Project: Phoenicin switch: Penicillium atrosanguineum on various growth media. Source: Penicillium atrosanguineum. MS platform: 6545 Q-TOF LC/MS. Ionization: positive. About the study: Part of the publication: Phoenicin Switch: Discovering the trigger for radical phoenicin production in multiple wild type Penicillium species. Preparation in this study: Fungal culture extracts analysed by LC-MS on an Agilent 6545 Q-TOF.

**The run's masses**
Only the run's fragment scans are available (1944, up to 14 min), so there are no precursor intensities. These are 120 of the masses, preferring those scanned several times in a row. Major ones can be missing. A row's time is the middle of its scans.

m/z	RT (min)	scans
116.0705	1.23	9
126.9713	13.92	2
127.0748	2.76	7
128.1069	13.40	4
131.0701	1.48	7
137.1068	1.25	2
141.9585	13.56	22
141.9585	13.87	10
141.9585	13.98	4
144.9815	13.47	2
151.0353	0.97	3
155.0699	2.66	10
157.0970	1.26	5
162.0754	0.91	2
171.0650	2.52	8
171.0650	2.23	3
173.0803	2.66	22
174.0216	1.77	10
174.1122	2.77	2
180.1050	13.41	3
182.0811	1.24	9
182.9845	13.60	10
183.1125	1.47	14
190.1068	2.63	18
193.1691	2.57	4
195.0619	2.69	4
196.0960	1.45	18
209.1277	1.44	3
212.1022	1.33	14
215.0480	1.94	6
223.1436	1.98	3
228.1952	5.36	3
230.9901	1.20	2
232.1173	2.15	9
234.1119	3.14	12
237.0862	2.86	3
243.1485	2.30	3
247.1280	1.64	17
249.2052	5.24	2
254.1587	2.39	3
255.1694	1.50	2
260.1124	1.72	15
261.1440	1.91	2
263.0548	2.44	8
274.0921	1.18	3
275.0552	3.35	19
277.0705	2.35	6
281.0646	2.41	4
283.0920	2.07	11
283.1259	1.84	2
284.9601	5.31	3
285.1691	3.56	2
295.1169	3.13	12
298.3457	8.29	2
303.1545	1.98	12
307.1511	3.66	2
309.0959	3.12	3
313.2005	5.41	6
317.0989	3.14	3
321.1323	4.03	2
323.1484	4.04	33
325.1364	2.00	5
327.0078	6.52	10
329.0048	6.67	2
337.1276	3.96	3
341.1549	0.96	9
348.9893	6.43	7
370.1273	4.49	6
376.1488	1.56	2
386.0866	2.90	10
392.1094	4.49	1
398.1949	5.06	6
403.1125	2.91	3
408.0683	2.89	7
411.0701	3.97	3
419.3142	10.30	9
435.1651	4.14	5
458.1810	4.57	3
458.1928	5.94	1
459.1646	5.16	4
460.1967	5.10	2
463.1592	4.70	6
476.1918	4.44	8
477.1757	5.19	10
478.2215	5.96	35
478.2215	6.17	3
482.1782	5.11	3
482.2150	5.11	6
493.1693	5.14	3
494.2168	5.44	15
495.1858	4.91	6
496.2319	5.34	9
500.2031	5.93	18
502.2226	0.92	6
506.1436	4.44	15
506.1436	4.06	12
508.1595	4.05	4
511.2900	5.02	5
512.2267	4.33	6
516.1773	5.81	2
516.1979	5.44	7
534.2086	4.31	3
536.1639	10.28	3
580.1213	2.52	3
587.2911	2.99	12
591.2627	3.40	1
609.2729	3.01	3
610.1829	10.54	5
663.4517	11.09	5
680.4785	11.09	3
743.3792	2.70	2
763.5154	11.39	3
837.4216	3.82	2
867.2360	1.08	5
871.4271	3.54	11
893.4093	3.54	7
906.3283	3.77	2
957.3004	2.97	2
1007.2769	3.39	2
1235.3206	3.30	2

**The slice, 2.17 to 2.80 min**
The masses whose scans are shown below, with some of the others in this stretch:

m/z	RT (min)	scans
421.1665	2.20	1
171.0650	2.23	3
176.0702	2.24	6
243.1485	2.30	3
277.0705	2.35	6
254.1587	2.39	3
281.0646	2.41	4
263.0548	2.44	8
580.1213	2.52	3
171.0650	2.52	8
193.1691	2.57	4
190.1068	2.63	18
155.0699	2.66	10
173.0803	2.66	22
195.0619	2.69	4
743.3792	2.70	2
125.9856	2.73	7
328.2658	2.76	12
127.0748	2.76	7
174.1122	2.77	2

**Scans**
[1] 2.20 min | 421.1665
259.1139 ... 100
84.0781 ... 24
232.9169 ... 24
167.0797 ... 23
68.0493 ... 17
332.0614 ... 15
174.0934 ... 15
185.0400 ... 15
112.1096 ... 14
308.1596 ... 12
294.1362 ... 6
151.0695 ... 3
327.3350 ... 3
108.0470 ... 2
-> Precursor loses C6H10O5 to 259.1139. By mass alone: 68.0493 C4H6N+.

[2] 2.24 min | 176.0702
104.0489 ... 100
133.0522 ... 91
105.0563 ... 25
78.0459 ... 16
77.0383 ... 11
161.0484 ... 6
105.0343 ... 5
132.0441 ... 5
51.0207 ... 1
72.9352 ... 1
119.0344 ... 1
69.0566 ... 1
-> Likely formula C10H9NO2 ([M+H]+, ion C10H10NO2+).
Fragment ions:
- 133.0522 C8H7NO+•
- 132.0441 C8H6NO+ loss of C2H4O
- 105.0563 C7H7N+•
- 104.0489 C7H6N+ loss of C3H4O2
- 78.0459 C6H6+•
- 77.0383 C6H5+ loss of C4H5NO2

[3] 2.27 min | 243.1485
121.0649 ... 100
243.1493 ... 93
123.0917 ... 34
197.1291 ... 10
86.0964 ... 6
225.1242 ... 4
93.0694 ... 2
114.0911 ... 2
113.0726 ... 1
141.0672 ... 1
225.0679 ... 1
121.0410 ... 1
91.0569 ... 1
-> Likely formula C15H18N2O ([M+H]+, ion C15H19N2O+).
Fragment ions:
- 243.1493 C15H19N2O+ precursor
- 123.0917 C7H11N2+
- 121.0649 C8H9O+
- 86.0964 C5H12N+

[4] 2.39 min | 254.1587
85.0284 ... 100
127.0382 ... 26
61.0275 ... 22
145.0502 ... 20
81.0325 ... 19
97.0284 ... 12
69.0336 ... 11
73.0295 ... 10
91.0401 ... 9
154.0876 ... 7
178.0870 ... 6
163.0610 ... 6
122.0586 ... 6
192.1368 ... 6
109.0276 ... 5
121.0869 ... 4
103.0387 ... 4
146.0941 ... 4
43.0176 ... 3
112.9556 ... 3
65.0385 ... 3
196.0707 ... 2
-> Likely formula C10H20O6 ([M+NH4]+, ion C10H24NO6+).
Fragment ions:
- 127.0382 C6H7O3+
- 109.0276 C6H5O2+
- 97.0284 C5H5O2+
- 85.0284 C4H5O2+
- 81.0325 C5H5O+
- 69.0336 C4H5O+
- 61.0275 C2H5O2+
Structure candidates for C10H20O6 [M+NH4]+, most likely first:
- 29% Butyl-a-glucopyranoside, CCCCOC1OC(CO)C(O)C(O)C1O
- 9% 2-butan-2-yloxy-6-(hydroxymethyl)oxane-3,4,5-triol, CCC(C)OC1OC(CO)C(O)C(O)C1O
- 7% 2-(hydroxymethyl)-6-(2-methylpropoxy)oxane-3,4,5-triol, CC(C)COC1OC(CO)C(O)C(O)C1O
- 3% n-butyl-beta-d-fructopyranoside, CCCCOC1(CO)OCC(O)C(O)C1O
- 52% something else

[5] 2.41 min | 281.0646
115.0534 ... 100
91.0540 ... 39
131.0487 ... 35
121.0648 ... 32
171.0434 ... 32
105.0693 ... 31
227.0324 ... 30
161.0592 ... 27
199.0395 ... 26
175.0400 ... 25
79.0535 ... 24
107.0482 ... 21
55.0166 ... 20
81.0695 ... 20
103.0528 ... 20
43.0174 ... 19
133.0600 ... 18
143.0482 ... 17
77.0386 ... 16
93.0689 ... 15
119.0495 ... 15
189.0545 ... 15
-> Likely formula C13H12O7 ([M+H]+, ion C13H13O7+).
Fragment ions:
- 227.0324 C13H7O4+ loss of 3 H2O
- 189.0545 C11H9O3+ loss of C2H4O4
- 171.0434 C11H7O2+
- 161.0592 C10H9O2+
- 143.0482 C10H7O+
- 131.0487 C9H7O+
- 121.0648 C8H9O+
- 119.0495 C8H7O+
- 115.0534 C9H7+
- 107.0482 C7H7O+
- 105.0693 C8H9+
- 93.0689 C7H9+
- 91.0540 C7H7+
- 81.0695 C6H9+
- 79.0535 C6H7+
- 77.0386 C6H5+
- 43.0174 C2H3O+

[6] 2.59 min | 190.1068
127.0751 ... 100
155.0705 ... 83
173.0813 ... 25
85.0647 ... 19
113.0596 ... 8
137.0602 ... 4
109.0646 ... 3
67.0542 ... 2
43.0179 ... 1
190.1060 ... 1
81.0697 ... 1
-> Likely formula C8H12O4 ([M+NH4]+, ion C8H16NO4+).
Fragment ions:
- 190.1060 C8H16NO4+ precursor
- 155.0705 C8H11O3+ loss of H2O + NH3
- 137.0602 C8H9O2+ loss of 2 H2O + NH3
- 127.0751 C7H11O2+ loss of CH5NO2
- 113.0596 C6H9O2+ loss of C2H7NO2
- 85.0647 C5H9O+
Structure candidates for C8H12O4 [M+NH4]+, most likely first:
- 11% CC1(CCC(=O)O)CCC(=O)O1 (in silico)
- 8% 2-(7-oxooxepan-2-yl)acetic acid, O=C(O)CC1CCCCC(=O)O1
- 4% CC1(C)OC(=O)CC1CC(=O)O
- 4% 2-(3,3-dimethyl-5-oxooxolan-2-yl)acetic acid, CC1(C)CC(=O)OC1CC(=O)O
- 73% something else

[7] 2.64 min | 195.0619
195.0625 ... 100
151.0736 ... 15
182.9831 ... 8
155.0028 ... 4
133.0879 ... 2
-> Comes out with scan 6, and together they fit one molecule, C8H12O4, as [M+NH4]+ there and [M+Na]+ here. The ion is then C8H12NaO4+.

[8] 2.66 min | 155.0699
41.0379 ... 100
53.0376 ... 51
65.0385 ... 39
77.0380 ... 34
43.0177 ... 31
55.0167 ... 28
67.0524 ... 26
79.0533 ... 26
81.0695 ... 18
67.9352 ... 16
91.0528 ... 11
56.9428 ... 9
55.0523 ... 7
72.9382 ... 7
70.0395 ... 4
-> Likely formula C8H10O3 ([M+H]+, ion C8H11O3+).
Fragment ions:
- 81.0695 C6H9+ loss of C2H2O3
- 79.0533 C6H7+ loss of C2H4O3
- 77.0380 C6H5+ loss of C2H6O3
- 65.0385 C5H5+ loss of C3H6O3
- 55.0167 C3H3O+
- 53.0376 C4H5+
- 43.0177 C2H3O+
- 41.0379 C3H5+

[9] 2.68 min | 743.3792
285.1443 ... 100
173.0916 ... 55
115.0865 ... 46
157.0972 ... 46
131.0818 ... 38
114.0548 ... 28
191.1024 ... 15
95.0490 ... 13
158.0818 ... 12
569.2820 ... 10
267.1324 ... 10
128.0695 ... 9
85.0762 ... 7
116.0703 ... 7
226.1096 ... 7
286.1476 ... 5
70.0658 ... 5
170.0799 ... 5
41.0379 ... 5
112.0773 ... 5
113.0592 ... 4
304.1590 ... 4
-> By mass alone: 173.0916 C7H13N2O3+, 116.0703 C5H10NO2+, 115.0865 C5H11N2O+, 114.0548 C5H8NO2+, 95.0490 C6H7O+, 85.0762 C4H9N2+.

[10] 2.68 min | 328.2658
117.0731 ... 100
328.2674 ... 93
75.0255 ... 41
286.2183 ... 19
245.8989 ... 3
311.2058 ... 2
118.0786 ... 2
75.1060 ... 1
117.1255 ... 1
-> Ranked ion formulas (unconfirmed): C19H38NOS+ 0.35. Precursor loses C3H6 to 286.2183.

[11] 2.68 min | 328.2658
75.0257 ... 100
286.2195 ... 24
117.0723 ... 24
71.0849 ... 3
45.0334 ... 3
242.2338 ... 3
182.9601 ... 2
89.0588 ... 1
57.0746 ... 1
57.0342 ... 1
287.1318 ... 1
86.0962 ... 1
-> Ranked ion formulas (unconfirmed): C19H38NOS+ 0.41. Precursor loses C3H6 to 286.2195.

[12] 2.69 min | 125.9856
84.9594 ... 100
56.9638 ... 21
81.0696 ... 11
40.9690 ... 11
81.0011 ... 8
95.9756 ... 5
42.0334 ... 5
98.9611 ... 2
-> Likely inorganic or metal-containing ion.

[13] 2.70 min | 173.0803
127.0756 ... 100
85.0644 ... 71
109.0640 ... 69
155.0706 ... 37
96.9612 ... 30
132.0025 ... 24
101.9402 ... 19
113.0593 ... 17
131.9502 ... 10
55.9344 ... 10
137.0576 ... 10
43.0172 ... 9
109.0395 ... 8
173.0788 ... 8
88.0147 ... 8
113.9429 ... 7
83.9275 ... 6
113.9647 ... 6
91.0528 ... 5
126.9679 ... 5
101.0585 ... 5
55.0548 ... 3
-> Comes out with scan 6, and the two masses fit one molecule, C8H12O4, as [M+NH4]+ there and [M+H]+ here. The ion is then C8H13O4+.
Fragment ions:
- 173.0788 C8H13O4+ precursor
- 155.0706 C8H11O3+ loss of H2O
- 127.0756 C7H11O2+ loss of CH2O2
- 113.0593 C6H9O2+ loss of C2H4O2
- 109.0640 C7H9O+ loss of CH2O2 + H2O
- 101.0585 C5H9O2+ loss of C3H4O2
- 85.0644 C5H9O+ loss of C3H4O3
- 43.0172 C2H3O+

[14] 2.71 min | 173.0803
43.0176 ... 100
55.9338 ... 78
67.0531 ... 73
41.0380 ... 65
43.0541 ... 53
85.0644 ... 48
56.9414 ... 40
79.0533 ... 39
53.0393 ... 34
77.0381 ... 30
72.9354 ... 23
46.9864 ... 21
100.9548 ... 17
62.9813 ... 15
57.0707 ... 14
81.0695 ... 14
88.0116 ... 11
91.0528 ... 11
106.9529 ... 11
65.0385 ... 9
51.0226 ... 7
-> Appears at about the same time as scan 6, and together they fit one molecule, C8H12O4, as [M+NH4]+ there and [M+H]+ here. The ion is then C8H13O4+.
Fragment ions:
- 85.0644 C5H9O+ loss of C3H4O3
- 81.0695 C6H9+ loss of C2H4O4
- 79.0533 C6H7+ loss of C2H6O4
- 77.0381 C6H5+
- 67.0531 C5H7+
- 65.0385 C5H5+
- 57.0707 C4H9+
- 53.0393 C4H5+
- 51.0226 C4H3+
- 43.0541 C3H7+
- 43.0176 C2H3O+
- 41.0380 C3H5+

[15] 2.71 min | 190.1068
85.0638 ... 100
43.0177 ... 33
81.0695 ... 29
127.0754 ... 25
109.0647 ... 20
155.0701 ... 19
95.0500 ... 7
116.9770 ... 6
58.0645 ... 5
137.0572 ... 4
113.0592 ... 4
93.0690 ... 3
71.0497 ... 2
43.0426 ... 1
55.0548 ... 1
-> Likely formula C8H12O4 ([M+NH4]+, ion C8H16NO4+).
Fragment ions:
- 155.0701 C8H11O3+ loss of H2O + NH3
- 127.0754 C7H11O2+ loss of CH5NO2
- 109.0647 C7H9O+
- 85.0638 C5H9O+
- 81.0695 C6H9+
- 43.0177 C2H3O+
Structure candidates for C8H12O4 [M+NH4]+, most likely first:
- 9% CC1(CCC(=O)O)CCC(=O)O1 (in silico)
- 4% CC1(C)OC(=O)CC1CC(=O)O
- 3% 3-Isopropenylpentanedioic acid, C=C(C)C(CC(=O)O)CC(=O)O
- 84% something else

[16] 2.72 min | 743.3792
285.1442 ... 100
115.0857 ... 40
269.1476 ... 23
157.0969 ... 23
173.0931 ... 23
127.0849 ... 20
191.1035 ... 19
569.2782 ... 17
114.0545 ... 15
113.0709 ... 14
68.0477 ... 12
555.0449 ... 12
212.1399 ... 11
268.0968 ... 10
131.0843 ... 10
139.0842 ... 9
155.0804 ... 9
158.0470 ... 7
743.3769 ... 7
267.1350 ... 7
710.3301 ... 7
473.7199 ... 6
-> By mass alone: 157.0969 C7H13N2O2+, 115.0857 C5H11N2O+, 114.0545 C5H8NO2+, 113.0709 C5H9N2O+.

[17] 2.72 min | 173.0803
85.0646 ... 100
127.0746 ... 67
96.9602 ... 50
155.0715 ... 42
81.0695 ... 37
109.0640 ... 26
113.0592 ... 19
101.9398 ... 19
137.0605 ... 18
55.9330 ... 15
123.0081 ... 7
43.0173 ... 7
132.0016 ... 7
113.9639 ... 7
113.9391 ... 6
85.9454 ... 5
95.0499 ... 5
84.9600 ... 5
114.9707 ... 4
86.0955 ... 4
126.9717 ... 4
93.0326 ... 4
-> Elutes with scan 6, and together they fit one molecule, C8H12O4, as [M+NH4]+ there and [M+H]+ here. So this ion is probably C8H13O4+.
Fragment ions:
- 127.0746 C7H11O2+ loss of CH2O2
- 113.0592 C6H9O2+ loss of C2H4O2
- 109.0640 C7H9O+ loss of CH2O2 + H2O
- 85.0646 C5H9O+ loss of C3H4O3
- 81.0695 C6H9+ loss of C2H4O4
- 43.0173 C2H3O+

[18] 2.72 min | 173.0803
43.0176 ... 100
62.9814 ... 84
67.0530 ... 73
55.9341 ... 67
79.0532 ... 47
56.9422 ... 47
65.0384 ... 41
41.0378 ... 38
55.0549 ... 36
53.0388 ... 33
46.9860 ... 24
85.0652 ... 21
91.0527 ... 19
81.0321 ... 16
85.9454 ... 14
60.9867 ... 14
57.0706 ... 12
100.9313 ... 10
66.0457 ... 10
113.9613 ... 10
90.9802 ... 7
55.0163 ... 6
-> Comes out with scan 6, and together they fit one molecule, C8H12O4, as [M+NH4]+ there and [M+H]+ here. The ion is then C8H13O4+.
Fragment ions:
- 85.0652 C5H9O+ loss of C3H4O3
- 79.0532 C6H7+ loss of C2H6O4
- 67.0530 C5H7+
- 65.0384 C5H5+
- 57.0706 C4H9+
- 55.0549 C4H7+
- 53.0388 C4H5+
- 43.0176 C2H3O+
- 41.0378 C3H5+

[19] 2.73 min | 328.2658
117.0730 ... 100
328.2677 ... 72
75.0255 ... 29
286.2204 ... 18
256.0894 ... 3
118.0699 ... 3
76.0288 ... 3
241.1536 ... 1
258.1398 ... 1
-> Ranked ion formulas (unconfirmed): C19H38NOS+ 0.32.

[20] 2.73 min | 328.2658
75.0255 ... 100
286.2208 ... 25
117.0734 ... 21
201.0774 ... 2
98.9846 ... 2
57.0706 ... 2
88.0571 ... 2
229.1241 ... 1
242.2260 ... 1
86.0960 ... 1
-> Ranked ion formulas (unconfirmed): C19H38NOS+ 0.18.

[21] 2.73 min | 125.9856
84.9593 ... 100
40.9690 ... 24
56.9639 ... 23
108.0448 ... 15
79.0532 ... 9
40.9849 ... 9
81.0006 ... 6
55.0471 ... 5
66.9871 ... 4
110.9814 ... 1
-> Likely inorganic or metal-containing ion.

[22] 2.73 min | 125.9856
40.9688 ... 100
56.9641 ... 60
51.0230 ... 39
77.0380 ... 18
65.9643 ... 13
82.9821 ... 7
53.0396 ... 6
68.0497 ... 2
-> Likely inorganic or metal-containing ion.

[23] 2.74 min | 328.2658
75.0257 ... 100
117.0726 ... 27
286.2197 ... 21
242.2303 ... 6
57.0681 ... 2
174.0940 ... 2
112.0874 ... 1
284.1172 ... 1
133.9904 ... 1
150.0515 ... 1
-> Ranked ion formulas (unconfirmed): C19H38NOS+ 0.37. Precursor loses C3H6 to 286.2197.

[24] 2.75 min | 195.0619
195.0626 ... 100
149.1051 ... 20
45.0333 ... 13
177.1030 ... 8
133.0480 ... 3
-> Elutes with scan 6, and together they fit one molecule, C8H12O4, as [M+NH4]+ there and [M+Na]+ here. That would make the ion C8H12NaO4+.

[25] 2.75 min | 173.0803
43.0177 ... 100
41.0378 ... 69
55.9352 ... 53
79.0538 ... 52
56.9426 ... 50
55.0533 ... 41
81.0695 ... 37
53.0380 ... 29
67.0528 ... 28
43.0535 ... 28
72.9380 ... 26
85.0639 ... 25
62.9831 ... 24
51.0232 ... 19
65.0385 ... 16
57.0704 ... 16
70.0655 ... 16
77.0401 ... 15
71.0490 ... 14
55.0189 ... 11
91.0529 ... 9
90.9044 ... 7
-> Elutes with scan 6, and the two masses fit one molecule, C8H12O4, as [M+NH4]+ there and [M+H]+ here. Without that clue: Precursor loses C5H8O4 to 41.0378. By mass alone: 81.0695 C6H9+, 79.0538 C6H7+, 71.0490 C4H7O+, 65.0385 C5H5+, 53.0380 C4H5+, 51.0232 C4H3+, 43.0535 C3H7+, 43.0177 C2H3O+.

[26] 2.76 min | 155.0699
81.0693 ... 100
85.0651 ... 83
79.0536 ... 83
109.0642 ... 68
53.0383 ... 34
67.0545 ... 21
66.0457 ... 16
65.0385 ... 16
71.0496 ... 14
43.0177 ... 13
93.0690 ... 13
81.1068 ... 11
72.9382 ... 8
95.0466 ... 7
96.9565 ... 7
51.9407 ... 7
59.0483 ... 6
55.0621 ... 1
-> Likely formula C8H10O3 ([M+H]+, ion C8H11O3+).
Fragment ions:
- 109.0642 C7H9O+ loss of CH2O2
- 93.0690 C7H9+ loss of CH2O3
- 85.0651 C5H9O+ loss of C3H2O2
- 81.0693 C6H9+ loss of C2H2O3
- 79.0536 C6H7+ loss of C2H4O3
- 71.0496 C4H7O+ loss of C4H4O2
- 67.0545 C5H7+ loss of C3H4O3
- 65.0385 C5H5+ loss of C3H6O3
- 59.0483 C3H7O+ loss of C5H4O2
- 53.0383 C4H5+
- 43.0177 C2H3O+

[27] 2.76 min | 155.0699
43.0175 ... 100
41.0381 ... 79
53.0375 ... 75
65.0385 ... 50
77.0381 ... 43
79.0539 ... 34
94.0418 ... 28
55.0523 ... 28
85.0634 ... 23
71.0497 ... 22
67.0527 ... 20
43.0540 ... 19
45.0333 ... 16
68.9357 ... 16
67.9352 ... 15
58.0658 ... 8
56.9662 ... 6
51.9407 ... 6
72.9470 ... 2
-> Likely formula C8H10O3 ([M+H]+, ion C8H11O3+).
Fragment ions:
- 94.0418 C6H6O+•
- 79.0539 C6H7+ loss of C2H4O3
- 77.0381 C6H5+ loss of C2H6O3
- 71.0497 C4H7O+ loss of C4H4O2
- 65.0385 C5H5+ loss of C3H6O3
- 53.0375 C4H5+
- 45.0333 C2H5O+
- 43.0540 C3H7+
- 43.0175 C2H3O+
- 41.0381 C3H5+

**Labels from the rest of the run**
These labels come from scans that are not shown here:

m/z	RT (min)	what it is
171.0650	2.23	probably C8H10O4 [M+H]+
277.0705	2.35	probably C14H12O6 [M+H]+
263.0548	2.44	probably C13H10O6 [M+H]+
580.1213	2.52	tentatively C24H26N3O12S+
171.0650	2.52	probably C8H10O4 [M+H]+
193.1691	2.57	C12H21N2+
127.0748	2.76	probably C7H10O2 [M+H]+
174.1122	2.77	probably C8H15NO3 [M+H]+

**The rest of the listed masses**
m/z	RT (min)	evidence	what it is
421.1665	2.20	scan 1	unassigned
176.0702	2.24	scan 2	probably C10H9NO2 [M+H]+
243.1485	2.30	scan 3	probably C15H18N2O [M+H]+
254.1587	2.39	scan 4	probably C10H20O6 [M+NH4]+
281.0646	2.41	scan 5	probably C13H12O7 [M+H]+
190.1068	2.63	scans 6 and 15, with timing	probably [M+NH4]+ of the molecule that gives 173.0803 (C8H12O4)
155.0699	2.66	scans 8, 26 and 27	probably C8H10O3 [M+H]+
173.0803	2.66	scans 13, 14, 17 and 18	probably C8H12O4 [M+H]+
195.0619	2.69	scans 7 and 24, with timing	probably [M+Na]+ of the molecule that gives 173.0803 (C8H12O4)
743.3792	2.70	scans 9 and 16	unassigned
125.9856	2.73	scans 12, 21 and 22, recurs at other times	probably an inorganic or metal-containing ion (perhaps background, or a peak's tail)
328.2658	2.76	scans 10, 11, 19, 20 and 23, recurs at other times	unassigned (perhaps background, or a peak's tail)

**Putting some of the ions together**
- At 2.66 min, 3 masses probably come from one molecule, C8H12O4: 173.0803 [M+H]+, 195.0619 [M+Na]+ and 190.1068 [M+NH4]+.